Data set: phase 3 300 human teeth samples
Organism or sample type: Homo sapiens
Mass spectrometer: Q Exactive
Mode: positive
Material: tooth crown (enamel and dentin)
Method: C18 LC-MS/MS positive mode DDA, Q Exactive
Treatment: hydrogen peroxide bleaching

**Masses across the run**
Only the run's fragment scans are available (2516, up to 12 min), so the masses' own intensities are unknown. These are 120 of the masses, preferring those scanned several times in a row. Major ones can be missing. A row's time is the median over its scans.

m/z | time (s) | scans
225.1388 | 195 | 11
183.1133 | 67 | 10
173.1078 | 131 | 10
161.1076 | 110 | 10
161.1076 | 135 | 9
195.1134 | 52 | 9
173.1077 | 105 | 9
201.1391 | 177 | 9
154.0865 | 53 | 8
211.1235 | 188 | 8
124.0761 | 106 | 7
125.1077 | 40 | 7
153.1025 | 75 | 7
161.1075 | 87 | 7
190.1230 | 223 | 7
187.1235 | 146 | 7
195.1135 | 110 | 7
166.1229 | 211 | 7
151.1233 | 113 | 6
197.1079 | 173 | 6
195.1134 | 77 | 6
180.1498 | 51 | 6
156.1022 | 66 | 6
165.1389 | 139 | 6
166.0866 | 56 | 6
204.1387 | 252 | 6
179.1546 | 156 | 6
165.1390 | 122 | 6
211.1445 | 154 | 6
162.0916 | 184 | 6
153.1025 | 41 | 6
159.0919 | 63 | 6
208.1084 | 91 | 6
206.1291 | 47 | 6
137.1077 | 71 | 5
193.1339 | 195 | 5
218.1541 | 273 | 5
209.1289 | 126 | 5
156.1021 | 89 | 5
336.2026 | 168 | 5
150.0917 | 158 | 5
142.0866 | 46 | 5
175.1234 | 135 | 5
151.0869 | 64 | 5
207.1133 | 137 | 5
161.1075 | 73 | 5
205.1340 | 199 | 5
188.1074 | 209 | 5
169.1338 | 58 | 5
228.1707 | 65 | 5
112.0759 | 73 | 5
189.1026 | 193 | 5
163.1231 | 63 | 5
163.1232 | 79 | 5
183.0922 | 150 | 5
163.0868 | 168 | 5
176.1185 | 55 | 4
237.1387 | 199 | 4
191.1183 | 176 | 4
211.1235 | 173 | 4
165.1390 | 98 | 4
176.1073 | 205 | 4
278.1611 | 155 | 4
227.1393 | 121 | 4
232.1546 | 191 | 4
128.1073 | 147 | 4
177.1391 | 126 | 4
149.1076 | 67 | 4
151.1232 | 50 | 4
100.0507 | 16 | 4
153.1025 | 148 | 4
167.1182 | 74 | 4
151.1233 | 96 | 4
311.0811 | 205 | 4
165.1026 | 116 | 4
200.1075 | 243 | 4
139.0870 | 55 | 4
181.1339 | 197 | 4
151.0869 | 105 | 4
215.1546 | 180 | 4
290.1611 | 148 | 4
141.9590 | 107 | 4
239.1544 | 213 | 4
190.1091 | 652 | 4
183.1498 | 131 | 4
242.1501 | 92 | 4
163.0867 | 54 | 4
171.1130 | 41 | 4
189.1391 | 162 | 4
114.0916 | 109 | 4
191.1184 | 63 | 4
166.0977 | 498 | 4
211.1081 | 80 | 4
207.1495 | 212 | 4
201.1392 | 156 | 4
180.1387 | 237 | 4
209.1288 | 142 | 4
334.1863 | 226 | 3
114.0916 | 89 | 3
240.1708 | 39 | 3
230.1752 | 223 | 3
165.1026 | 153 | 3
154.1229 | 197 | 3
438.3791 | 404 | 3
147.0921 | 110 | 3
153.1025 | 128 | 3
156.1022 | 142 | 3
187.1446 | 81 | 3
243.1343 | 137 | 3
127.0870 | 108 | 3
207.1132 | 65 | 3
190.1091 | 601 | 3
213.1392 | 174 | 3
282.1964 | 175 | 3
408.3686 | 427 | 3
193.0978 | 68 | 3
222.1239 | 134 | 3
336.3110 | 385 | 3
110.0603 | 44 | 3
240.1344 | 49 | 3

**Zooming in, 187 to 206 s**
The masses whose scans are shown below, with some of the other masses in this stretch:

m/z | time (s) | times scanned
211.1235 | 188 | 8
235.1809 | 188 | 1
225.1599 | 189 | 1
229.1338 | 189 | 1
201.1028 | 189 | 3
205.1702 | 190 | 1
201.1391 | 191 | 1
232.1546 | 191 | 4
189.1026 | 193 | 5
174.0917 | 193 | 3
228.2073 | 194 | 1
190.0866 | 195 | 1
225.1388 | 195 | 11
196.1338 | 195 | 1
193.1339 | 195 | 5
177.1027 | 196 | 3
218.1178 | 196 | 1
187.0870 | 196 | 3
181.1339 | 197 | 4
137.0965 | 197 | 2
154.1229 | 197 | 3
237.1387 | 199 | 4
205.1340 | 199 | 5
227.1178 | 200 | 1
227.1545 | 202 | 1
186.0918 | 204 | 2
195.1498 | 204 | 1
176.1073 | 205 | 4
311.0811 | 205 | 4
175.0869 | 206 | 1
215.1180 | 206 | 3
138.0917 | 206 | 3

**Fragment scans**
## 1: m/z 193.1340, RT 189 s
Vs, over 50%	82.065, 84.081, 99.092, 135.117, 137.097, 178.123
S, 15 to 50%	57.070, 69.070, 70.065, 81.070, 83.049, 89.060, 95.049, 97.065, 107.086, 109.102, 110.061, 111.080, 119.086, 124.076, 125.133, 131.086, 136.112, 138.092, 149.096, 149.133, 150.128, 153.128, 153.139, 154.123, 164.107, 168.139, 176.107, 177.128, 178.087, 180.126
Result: Mass differences fit NH3 to 176.107, HNCO to 150.128. Best ion formula, uncertain: C11H17N2O+. A better scan would help confirm this. Confidence 0.82.

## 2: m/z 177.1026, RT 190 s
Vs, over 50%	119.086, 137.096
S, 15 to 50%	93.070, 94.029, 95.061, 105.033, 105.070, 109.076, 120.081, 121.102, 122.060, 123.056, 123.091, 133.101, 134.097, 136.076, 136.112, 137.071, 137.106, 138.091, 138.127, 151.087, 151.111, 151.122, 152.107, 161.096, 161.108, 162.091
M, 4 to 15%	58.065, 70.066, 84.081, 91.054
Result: Mass differences fit HNCO to 134.097. Best ion formula, uncertain: C10H13N2O+. Confidence 0.75.

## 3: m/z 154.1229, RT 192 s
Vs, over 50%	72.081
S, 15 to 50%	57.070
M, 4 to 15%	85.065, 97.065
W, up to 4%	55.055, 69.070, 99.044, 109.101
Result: Ion formula C9H16NO+; adduct and structure open. Confidence 0.99.

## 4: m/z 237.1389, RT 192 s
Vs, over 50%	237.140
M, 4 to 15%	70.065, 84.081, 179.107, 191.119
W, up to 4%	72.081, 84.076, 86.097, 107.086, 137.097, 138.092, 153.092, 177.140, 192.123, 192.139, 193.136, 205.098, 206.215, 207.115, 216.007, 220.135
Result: Best ion formula, uncertain: C16H17N2+.

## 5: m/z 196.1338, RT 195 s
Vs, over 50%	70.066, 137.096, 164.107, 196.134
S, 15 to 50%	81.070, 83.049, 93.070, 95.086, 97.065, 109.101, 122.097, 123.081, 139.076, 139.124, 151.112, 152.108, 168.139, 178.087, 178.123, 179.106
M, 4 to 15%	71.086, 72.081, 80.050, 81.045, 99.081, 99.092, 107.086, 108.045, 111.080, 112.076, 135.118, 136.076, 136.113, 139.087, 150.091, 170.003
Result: Ion formula C11H18NO2+; adduct and structure open. Confidence 0.99.

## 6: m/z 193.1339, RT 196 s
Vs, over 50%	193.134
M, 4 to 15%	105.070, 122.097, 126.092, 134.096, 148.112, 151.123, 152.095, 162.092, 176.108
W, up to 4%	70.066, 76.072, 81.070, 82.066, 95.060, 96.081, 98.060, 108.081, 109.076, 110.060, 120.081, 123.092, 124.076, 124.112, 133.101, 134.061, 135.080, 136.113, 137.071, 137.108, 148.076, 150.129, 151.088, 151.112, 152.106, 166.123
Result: Mass differences fit NH3 to 176.108, CH5N to 162.092, C2H2O to 151.123, CH3NO to 148.112. Best ion formula, uncertain: C11H17N2O+. Confidence 0.88.

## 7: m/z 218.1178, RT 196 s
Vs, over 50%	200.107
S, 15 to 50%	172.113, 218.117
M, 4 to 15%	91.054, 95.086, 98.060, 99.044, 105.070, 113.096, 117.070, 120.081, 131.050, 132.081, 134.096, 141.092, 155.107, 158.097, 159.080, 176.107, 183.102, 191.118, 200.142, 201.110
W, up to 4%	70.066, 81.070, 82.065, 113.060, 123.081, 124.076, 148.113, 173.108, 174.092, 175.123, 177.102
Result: C13H16NO2+; most likely C13H15NO2 as [M+H]+. No structure assigned. Confidence 0.98.

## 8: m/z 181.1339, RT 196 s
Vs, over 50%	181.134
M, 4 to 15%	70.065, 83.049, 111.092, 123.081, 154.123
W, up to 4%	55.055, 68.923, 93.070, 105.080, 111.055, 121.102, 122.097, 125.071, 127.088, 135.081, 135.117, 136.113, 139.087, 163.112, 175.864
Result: Mass differences fit HCN to 154.123, C3H6 to 139.087, CH3NO to 136.113. C10H17N2O+; most likely C10H16N2O as [M+H]+. No structure assigned. Confidence 0.73.

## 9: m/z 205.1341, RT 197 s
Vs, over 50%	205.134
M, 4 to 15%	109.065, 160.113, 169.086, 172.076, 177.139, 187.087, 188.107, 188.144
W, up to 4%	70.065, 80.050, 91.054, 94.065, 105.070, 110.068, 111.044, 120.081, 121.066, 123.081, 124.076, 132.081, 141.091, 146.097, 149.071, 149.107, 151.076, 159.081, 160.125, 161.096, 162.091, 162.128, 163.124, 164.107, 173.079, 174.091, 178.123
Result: Mass differences fit NH3 to 188.107, CO to 177.139, HNCO to 162.128, CH3NO to 160.113. Best ion formula, uncertain: C12H17N2O+. Confidence 0.80.

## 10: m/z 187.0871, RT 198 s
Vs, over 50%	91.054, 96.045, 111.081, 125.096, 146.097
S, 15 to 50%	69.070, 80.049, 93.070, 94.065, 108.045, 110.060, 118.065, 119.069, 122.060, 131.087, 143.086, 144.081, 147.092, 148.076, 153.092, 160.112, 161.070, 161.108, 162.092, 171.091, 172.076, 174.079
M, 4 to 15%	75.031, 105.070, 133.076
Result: Mass differences fit HNCO to 144.081. Best ion formula, uncertain: C11H11N2O+. A better scan would help confirm this.

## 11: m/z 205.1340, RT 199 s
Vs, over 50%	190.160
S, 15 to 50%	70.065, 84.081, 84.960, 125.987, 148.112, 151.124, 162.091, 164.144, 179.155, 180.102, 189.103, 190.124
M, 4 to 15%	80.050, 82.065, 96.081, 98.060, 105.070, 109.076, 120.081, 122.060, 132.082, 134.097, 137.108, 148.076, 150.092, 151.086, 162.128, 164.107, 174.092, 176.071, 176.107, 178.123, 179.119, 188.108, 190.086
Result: Mass differences fit NH3 to 188.108. Best ion formula, uncertain: C12H17N2O+. Some main peaks are unassigned, so the spectrum may be mixed.

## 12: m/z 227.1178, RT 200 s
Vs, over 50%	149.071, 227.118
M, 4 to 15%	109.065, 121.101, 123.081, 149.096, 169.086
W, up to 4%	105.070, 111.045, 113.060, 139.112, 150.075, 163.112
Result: Ion formula C14H15N2O+; adduct and structure open. Confidence 0.92.

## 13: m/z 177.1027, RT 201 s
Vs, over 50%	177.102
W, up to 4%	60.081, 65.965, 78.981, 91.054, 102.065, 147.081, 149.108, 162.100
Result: Mass differences fit CO to 149.108. Best ion formula, uncertain: C10H13N2O+.

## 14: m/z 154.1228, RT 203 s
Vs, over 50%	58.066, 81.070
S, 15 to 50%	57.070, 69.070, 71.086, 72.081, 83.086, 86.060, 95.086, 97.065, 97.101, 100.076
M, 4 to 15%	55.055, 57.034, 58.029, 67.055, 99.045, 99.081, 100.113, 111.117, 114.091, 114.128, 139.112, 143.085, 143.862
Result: Mass differences fit C5H8 to 86.060. C9H16NO+; most likely C9H15NO as [M+H]+. No structure assigned. Confidence 0.76.

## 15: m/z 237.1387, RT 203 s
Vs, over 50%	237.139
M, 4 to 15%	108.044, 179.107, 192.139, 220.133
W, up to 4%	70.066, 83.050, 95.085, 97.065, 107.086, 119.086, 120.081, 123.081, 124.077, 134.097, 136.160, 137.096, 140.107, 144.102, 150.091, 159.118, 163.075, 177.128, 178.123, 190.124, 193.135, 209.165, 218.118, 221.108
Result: Low-mass fragments fit 144.102 C7H14NO2+, 95.085 C7H11+, 70.066 C4H8N+. Often a marker: 70.066 (proline immonium); isomers are possible.

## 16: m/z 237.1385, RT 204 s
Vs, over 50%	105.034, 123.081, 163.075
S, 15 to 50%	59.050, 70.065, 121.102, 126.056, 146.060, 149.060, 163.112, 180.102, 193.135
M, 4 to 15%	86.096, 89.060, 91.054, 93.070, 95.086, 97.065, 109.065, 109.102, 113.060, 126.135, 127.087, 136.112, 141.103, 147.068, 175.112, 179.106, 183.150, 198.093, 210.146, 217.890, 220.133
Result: Low-mass fragments fit 121.102 C9H13+, 109.102 C8H13+, 86.096 C5H12N+, 70.065 C4H8N+, 59.050 C3H7O+. Often a marker: 70.065 (proline immonium); isomers are possible.

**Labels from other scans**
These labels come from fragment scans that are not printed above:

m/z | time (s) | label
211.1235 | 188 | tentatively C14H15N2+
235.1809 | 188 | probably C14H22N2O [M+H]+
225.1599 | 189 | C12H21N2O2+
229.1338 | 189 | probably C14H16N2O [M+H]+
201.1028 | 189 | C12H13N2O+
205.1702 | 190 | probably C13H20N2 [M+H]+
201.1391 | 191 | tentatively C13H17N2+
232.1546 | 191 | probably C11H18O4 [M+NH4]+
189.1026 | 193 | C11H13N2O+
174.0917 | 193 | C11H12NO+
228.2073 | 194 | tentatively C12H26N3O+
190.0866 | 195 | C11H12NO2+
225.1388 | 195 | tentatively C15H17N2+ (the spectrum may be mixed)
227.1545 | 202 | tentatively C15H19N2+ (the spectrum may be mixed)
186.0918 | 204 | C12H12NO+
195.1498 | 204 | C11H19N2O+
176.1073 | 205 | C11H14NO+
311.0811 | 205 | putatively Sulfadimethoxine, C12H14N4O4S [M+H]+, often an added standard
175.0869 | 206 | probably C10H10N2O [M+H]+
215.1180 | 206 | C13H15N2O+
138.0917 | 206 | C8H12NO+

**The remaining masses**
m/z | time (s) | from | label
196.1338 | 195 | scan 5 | C11H18NO2+
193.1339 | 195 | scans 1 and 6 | tentatively C11H17N2O+
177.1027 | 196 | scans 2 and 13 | tentatively C10H13N2O+
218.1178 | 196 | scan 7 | probably C13H15NO2 [M+H]+
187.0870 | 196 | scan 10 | tentatively C11H11N2O+
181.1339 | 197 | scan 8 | probably C10H16N2O [M+H]+
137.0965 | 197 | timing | probably [M+H-NH3]+ of the molecule that gives 154.1229 (C9H15NO)
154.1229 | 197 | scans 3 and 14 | probably C9H15NO [M+H]+
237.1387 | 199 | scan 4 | tentatively C16H17N2+
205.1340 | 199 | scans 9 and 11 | tentatively C12H17N2O+
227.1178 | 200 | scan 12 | C14H15N2O+

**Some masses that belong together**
- At 197 s, 2 masses probably come from one molecule, C9H15NO: 154.1229 [M+H]+ and 137.0965 [M+H-NH3]+.